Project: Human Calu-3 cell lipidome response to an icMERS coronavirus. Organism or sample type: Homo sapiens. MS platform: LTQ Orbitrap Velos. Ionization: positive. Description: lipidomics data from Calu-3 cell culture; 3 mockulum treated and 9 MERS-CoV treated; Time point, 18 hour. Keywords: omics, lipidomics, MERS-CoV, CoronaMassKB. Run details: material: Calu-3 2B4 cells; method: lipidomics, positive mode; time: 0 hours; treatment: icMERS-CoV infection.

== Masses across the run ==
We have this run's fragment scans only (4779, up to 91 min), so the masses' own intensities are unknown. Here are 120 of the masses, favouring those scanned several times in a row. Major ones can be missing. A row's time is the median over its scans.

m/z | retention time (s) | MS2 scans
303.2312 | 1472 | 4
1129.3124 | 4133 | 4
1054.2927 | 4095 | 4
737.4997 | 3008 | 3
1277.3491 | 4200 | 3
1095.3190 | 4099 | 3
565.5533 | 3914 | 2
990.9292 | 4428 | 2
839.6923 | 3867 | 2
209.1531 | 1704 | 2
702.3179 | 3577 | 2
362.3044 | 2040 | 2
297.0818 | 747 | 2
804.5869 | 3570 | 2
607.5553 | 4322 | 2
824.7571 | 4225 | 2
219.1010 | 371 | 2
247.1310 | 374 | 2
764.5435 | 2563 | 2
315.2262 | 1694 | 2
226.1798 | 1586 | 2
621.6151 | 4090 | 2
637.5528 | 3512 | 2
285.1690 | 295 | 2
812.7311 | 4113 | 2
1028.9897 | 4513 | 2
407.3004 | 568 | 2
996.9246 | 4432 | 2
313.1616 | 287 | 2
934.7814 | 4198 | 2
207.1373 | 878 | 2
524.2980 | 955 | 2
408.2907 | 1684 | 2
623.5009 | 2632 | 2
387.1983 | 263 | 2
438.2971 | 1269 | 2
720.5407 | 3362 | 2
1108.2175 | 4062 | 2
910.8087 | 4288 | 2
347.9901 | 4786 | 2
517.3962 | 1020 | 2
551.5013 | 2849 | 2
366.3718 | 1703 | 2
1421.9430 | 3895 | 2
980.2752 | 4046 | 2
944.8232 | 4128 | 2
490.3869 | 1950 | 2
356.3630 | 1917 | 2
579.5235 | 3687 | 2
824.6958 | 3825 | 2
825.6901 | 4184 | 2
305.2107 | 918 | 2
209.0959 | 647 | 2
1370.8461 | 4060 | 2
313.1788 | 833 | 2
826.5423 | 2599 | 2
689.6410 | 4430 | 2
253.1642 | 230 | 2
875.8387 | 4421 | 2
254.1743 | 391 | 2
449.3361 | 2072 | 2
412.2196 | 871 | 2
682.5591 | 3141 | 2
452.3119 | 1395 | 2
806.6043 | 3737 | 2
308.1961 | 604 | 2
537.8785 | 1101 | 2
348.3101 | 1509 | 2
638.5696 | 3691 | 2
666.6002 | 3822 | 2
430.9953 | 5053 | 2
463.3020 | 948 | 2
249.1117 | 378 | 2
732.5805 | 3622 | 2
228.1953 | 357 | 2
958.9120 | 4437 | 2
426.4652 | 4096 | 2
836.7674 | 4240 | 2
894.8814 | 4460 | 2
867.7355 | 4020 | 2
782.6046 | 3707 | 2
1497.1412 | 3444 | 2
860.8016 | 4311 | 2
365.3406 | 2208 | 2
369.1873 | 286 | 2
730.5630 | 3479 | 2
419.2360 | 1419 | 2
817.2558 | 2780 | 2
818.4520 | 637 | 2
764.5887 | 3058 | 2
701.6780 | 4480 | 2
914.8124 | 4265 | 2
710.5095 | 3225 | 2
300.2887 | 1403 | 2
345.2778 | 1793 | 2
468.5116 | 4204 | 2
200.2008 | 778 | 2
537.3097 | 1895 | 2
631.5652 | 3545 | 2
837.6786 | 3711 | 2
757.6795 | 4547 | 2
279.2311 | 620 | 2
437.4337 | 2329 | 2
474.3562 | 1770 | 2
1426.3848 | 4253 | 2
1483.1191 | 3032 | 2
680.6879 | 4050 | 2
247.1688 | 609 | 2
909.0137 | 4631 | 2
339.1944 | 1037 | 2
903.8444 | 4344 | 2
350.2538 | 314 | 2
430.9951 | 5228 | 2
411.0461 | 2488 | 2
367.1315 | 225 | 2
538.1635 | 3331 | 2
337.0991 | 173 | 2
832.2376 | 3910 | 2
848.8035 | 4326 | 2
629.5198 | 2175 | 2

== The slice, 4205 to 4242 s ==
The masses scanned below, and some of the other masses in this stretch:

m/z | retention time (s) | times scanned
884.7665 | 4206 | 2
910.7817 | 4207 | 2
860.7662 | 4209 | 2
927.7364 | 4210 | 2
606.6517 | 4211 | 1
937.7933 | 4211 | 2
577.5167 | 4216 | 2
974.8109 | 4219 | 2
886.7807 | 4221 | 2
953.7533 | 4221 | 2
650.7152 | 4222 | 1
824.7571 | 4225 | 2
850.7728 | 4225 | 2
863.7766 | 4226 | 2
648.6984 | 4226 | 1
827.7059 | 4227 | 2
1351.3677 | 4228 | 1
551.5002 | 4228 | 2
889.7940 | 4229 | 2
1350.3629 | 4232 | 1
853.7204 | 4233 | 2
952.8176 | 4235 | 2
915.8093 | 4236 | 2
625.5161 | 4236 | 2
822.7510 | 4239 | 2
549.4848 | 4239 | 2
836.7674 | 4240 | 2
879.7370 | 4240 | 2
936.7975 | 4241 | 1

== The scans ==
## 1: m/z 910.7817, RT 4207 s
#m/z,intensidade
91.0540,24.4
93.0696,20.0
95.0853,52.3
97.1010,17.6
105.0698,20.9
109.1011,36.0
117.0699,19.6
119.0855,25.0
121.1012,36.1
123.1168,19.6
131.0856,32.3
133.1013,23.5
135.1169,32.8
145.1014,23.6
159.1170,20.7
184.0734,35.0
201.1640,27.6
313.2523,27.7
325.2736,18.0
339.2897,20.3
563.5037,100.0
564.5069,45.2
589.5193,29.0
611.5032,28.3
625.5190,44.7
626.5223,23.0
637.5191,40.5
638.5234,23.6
[M+NH4]+ of TG 55:6, C58H100O6 (rule-based lipid annotation).
Assigned peaks: 91.0540 C7H7+ | 93.0696 C7H9+ | 95.0853 C7H11+ | 97.1010 C7H13+ | 105.0698 C8H9+ | 109.1011 C8H13+ | 117.0699 C9H9+ | 119.0855 C9H11+ | 121.1012 C9H13+ | 123.1168 C9H15+ | 131.0856 C10H11+ | 133.1013 C10H13+ | 135.1169 C10H15+ | 145.1014 C11H13+ | 159.1170 C12H15+ | 201.1640 C15H21+ | 313.2523 C22H33O+ | 325.2736 C20H37O3+ | 339.2897 C21H39O3+ | 563.5037 C36H67O4+ | 589.5193 C38H69O4+ | 611.5032 C40H67O4+ | 625.5190 C41H69O4+ | 637.5191 C42H69O4+

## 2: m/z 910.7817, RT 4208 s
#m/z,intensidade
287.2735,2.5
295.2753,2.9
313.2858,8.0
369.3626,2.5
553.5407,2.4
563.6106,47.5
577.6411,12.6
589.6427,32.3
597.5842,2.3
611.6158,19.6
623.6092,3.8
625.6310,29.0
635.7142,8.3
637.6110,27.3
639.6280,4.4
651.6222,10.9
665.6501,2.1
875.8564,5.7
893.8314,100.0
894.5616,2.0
Best ion formula, uncertain: C58H104NO6+.

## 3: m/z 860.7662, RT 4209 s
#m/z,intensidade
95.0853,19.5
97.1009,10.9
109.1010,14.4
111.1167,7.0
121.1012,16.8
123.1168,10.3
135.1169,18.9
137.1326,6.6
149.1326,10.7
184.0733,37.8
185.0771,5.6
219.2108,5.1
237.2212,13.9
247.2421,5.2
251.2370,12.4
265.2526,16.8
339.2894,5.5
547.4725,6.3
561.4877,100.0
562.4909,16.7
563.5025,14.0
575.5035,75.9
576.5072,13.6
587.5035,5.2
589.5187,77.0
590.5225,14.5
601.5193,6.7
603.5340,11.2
triacylglycerol; TG 51:3; C54H98O6; [M+NH4]+.
Assigned peaks: 95.0853 C7H11+ | 97.1009 C7H13+ | 109.1010 C8H13+ | 111.1167 C8H15+ | 121.1012 C9H13+ | 123.1168 C9H15+ | 135.1169 C10H15+ | 137.1326 C10H17+ | 149.1326 C11H17+ | 219.2108 C16H27+ | 237.2212 C16H29O+ | 247.2421 C18H31+ | 251.2370 C17H31O+ | 265.2526 C18H33O+ | 339.2894 C21H39O3+ | 547.4725 C35H63O4+ | 561.4877 C36H65O4+ | 563.5025 C36H67O4+ | 575.5035 C37H67O4+ | 587.5035 C38H67O4+ | 589.5187 C38H69O4+ | 601.5193 C39H69O4+ | 603.5340 C39H71O4+

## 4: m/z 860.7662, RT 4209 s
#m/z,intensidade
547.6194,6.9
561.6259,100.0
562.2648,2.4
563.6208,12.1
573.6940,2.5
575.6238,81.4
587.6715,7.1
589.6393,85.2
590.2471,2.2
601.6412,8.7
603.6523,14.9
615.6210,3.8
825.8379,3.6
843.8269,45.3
The ion is C54H102NO6+. A better scan would help confirm this.

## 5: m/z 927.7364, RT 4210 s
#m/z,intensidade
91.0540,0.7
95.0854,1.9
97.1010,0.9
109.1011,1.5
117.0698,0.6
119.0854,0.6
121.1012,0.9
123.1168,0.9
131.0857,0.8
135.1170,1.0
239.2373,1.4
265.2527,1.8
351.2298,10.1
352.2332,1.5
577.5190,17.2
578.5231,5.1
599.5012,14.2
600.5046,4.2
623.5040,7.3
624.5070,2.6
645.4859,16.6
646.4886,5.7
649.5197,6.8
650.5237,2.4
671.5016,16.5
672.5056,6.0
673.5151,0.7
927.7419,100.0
Best ion formula, uncertain: C59H100NaO6+.
Assigned peaks: 95.0854 C7H11+ | 97.1010 C7H13+ | 109.1011 C8H13+ | 121.1012 C9H13+ | 123.1168 C9H15+ | 131.0857 C10H11+ | 135.1170 C10H15+ | 239.2373 C16H31O+ | 265.2527 C18H33O+ | 351.2298 C22H32NaO2+ | 671.5016 C43H68NaO4+ | 927.7419 C59H100NaO6+ precursor

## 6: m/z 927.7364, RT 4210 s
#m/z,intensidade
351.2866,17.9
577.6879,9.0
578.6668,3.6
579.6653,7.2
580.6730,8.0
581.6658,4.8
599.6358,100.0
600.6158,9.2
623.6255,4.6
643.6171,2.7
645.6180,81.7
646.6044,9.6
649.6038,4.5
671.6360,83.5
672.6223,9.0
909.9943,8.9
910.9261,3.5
The ion is C59H100NaO6+. Class: Glycerolipids. A better scan would help confirm this.
Assigned peaks: 351.2866 C20H40NaO3+ | 671.6360 C45H83O3+

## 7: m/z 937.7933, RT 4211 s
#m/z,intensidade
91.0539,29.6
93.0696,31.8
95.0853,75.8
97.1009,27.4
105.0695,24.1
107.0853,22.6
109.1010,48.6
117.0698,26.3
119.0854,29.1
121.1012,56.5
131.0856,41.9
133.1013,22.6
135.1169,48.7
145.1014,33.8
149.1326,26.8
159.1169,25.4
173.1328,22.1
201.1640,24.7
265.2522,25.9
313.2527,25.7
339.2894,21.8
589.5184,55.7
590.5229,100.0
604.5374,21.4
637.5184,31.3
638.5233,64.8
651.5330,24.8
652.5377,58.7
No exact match. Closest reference: TG 57:7 ([M+NH4]+ 936.8015), shifted by +0.9952 (+N -CH). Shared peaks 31, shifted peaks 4. Formula C59H101NO6, [M+NH4]+. The formula is firmer than the structure.
Assigned peaks: 91.0539 C7H7+ | 93.0696 C7H9+ | 95.0853 C7H11+ | 97.1009 C7H13+ | 105.0695 C8H9+ | 107.0853 C8H11+ | 109.1010 C8H13+ | 117.0698 C9H9+ | 119.0854 C9H11+ | 121.1012 C9H13+ | 131.0856 C10H11+ | 133.1013 C10H13+ | 135.1169 C10H15+ | 145.1014 C11H13+ | 149.1326 C11H17+ | 159.1169 C12H15+ | 173.1328 C13H17+ | 201.1640 C15H21+ | 265.2522 C18H33O+ | 313.2527 C22H33O+ | 339.2894 C21H39O3+ | 589.5184 C38H69O4+

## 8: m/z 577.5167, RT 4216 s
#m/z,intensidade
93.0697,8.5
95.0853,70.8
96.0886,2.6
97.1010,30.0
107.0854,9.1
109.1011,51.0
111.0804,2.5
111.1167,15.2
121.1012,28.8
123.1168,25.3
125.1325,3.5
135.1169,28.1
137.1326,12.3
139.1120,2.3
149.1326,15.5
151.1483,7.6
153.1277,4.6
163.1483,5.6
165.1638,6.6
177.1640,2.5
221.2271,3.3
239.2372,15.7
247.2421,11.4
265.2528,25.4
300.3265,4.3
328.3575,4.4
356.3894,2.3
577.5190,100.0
The ion is C37H69O4+. Class: Glycerolipids.
Assigned peaks: 93.0697 C7H9+ | 95.0853 C7H11+ | 97.1010 C7H13+ | 107.0854 C8H11+ | 109.1011 C8H13+ | 111.1167 C8H15+ | 121.1012 C9H13+ | 123.1168 C9H15+ | 125.1325 C9H17+ | 135.1169 C10H15+ | 137.1326 C10H17+ | 149.1326 C11H17+ | 151.1483 C11H19+ | 153.1277 C10H17O+ | 163.1483 C12H19+ | 165.1638 C12H21+ | 221.2271 C16H29+ | 239.2372 C16H31O+ | 247.2421 C18H31+ | 265.2528 C18H33O+ | 577.5190 C37H69O4+ precursor

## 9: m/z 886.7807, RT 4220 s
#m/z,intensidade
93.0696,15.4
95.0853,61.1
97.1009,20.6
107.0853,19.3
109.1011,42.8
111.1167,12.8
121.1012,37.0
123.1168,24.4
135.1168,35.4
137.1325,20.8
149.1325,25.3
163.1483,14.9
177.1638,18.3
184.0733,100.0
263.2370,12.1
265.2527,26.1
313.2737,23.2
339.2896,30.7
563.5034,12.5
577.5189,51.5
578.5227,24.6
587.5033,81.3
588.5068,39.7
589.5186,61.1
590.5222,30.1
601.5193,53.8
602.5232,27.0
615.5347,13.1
[M+NH4]+ of TG 53:4, C56H100O6 (rule-based lipid annotation).
Assigned peaks: 93.0696 C7H9+ | 95.0853 C7H11+ | 97.1009 C7H13+ | 107.0853 C8H11+ | 109.1011 C8H13+ | 111.1167 C8H15+ | 121.1012 C9H13+ | 123.1168 C9H15+ | 135.1168 C10H15+ | 137.1325 C10H17+ | 149.1325 C11H17+ | 163.1483 C12H19+ | 177.1638 C13H21+ | 263.2370 C18H31O+ | 265.2527 C18H33O+ | 313.2737 C19H37O3+ | 339.2896 C21H39O3+ | 563.5034 C36H67O4+ | 577.5189 C37H69O4+ | 587.5033 C38H67O4+ | 589.5186 C38H69O4+ | 601.5193 C39H69O4+ | 615.5347 C40H71O4+

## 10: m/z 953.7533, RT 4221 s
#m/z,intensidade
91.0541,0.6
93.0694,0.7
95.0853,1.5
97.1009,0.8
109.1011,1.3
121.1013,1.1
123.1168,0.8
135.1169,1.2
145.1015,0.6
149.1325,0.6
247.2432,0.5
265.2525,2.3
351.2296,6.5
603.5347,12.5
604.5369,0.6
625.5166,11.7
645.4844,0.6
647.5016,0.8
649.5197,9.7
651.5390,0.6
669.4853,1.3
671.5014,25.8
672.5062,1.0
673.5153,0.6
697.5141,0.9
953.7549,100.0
Best ion formula, uncertain: C61H102NaO6+.
Assigned peaks: 95.0853 C7H11+ | 109.1011 C8H13+ | 121.1013 C9H13+ | 135.1169 C10H15+ | 265.2525 C18H33O+ | 351.2296 C22H32NaO2+ | 669.4853 C43H66NaO4+ | 953.7549 C61H102NaO6+ precursor

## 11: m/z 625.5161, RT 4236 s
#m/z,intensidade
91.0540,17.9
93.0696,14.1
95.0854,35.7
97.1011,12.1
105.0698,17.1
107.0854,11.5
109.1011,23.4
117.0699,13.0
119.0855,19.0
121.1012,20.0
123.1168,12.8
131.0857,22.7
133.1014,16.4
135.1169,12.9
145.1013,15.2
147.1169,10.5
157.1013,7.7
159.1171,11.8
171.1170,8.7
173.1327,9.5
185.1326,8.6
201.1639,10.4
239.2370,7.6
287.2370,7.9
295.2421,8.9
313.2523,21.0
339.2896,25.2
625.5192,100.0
Ion C41H69O4+, likely [M+H-H2O]+ of C41H70O5; structure open. Class: Glycerolipids.
Assigned peaks: 91.0540 C7H7+ | 93.0696 C7H9+ | 95.0854 C7H11+ | 97.1011 C7H13+ | 105.0698 C8H9+ | 107.0854 C8H11+ | 109.1011 C8H13+ | 117.0699 C9H9+ | 119.0855 C9H11+ | 121.1012 C9H13+ | 123.1168 C9H15+ | 131.0857 C10H11+ | 133.1014 C10H13+ | 135.1169 C10H15+ | 145.1013 C11H13+ | 147.1169 C11H15+ | 157.1013 C12H13+ | 159.1171 C12H15+ | 171.1170 C13H15+ | 173.1327 C13H17+ | 185.1326 C14H17+ | 201.1639 C15H21+ | 239.2370 C16H31O+ | 287.2370 C20H31O+ | 295.2421 C22H31+ | 313.2523 C22H33O+ | 339.2896 C21H39O3+ | 625.5192 C41H69O4+ precursor

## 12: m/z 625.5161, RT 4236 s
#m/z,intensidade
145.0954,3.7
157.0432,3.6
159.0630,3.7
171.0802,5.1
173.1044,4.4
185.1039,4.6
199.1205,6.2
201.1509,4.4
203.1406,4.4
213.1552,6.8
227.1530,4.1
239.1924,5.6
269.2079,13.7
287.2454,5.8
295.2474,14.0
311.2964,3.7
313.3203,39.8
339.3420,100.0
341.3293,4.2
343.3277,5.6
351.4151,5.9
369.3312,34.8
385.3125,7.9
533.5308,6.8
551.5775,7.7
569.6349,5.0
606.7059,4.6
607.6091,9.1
The ion is C41H69O4+. A better scan would help confirm this. Much of the strong signal is not assigned to this ion.

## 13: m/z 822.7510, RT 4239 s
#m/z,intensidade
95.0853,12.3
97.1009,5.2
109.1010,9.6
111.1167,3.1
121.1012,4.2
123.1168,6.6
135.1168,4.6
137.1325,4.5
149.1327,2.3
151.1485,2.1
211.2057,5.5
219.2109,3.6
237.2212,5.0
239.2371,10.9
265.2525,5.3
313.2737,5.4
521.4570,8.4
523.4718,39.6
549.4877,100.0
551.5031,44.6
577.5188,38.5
Lipid: TG 48:1 (C51H96O6, [M+NH4]+). Sum composition; the individual chains are not resolved.
Assigned peaks: 95.0853 C7H11+ | 97.1009 C7H13+ | 109.1010 C8H13+ | 121.1012 C9H13+ | 123.1168 C9H15+ | 135.1168 C10H15+ | 137.1325 C10H17+ | 211.2057 C14H27O+ | 237.2212 C16H29O+ | 239.2371 C16H31O+ | 265.2525 C18H33O+ | 313.2737 C19H37O3+ | 521.4570 C33H61O4+ | 523.4718 C33H63O4+ | 549.4877 C35H65O4+ | 551.5031 C35H67O4+ | 577.5188 C37H69O4+

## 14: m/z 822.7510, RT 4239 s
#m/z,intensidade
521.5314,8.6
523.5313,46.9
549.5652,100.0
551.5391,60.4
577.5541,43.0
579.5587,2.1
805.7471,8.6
Best ion formula, uncertain: C51H100NO6+. A better scan would help confirm this.
Assigned peaks: 521.5314 C35H69O2+ | 551.5391 C36H71O3+ | 577.5541 C38H73O3+

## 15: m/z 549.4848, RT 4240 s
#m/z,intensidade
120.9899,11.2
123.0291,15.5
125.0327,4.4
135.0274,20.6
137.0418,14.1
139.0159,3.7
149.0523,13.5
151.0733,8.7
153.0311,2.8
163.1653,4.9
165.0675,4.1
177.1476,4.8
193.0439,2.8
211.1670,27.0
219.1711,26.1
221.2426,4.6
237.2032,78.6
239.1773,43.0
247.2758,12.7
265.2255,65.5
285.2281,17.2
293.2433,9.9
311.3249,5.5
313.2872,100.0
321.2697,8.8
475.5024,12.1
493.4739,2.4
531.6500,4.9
The ion is C35H65O4+. A better scan would help confirm this.

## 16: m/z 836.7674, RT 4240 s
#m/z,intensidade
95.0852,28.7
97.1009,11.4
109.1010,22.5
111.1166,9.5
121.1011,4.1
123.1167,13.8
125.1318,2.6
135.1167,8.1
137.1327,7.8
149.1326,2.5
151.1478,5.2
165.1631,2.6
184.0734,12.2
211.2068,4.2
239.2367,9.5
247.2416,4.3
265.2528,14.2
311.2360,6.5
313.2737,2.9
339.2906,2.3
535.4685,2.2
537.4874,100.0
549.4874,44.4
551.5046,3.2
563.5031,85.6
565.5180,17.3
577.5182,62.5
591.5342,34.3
Level 3: TG 49:1 | C52H98O6 | [M+NH4]+.
Assigned peaks: 95.0852 C7H11+ | 97.1009 C7H13+ | 109.1010 C8H13+ | 111.1166 C8H15+ | 121.1011 C9H13+ | 123.1167 C9H15+ | 135.1167 C10H15+ | 137.1327 C10H17+ | 151.1478 C11H19+ | 239.2367 C16H31O+ | 247.2416 C18H31+ | 265.2528 C18H33O+ | 311.2360 C22H31O+ | 537.4874 C34H65O4+ | 549.4874 C35H65O4+ | 563.5031 C36H67O4+ | 565.5180 C36H69O4+ | 577.5182 C37H69O4+ | 591.5342 C38H71O4+

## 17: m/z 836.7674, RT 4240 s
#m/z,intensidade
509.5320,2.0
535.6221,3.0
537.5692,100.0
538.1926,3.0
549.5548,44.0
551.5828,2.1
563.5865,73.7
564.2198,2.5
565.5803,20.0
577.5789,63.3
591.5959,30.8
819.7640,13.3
The ion is C52H102NO6+. A better scan would help confirm this.

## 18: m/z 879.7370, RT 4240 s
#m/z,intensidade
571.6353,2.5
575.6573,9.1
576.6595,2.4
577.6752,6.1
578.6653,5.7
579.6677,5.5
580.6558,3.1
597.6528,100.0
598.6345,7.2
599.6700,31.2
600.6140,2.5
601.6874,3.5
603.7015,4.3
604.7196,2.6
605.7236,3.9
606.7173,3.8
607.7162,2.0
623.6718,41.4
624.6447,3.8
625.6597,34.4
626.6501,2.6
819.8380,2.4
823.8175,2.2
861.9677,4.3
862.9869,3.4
The ion is C55H100NaO6+. A better scan would help confirm this.

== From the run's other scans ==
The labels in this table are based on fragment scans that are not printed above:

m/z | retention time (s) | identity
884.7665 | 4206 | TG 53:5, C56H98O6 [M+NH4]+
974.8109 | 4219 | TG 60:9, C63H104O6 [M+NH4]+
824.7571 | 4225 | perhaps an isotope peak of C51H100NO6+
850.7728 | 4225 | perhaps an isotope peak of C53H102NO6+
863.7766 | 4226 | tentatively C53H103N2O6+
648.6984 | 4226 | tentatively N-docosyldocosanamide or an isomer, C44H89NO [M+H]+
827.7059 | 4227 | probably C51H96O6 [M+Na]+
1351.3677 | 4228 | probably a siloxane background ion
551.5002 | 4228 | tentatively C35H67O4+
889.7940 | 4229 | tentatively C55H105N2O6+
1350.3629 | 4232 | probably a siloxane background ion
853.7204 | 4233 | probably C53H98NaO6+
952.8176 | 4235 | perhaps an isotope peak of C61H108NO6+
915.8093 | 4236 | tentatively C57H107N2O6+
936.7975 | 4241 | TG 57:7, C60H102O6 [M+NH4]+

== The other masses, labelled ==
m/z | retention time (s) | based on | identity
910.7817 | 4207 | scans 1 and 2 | TG 55:6, C58H100O6 [M+NH4]+
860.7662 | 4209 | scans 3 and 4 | TG 51:3, C54H98O6 [M+NH4]+
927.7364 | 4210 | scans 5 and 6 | tentatively C59H100NaO6+
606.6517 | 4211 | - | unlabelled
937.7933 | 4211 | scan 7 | probably C59H101NO6 [M+NH4]+
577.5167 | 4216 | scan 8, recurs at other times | C37H69O4+ (perhaps background, or a peak's tail)
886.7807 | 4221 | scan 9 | TG 53:4, C56H100O6 [M+NH4]+
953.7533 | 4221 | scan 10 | tentatively C61H102NaO6+
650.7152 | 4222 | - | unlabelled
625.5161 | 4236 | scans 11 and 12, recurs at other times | probably C41H70O5 [M+H-H2O]+ (perhaps background, or a peak's tail)
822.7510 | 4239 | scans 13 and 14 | TG 48:1, C51H96O6 [M+NH4]+
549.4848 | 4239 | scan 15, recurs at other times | probably C35H65O4+ (perhaps background, or a peak's tail)
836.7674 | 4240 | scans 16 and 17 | TG 49:1, C52H98O6 [M+NH4]+
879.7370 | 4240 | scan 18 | probably C55H100NaO6+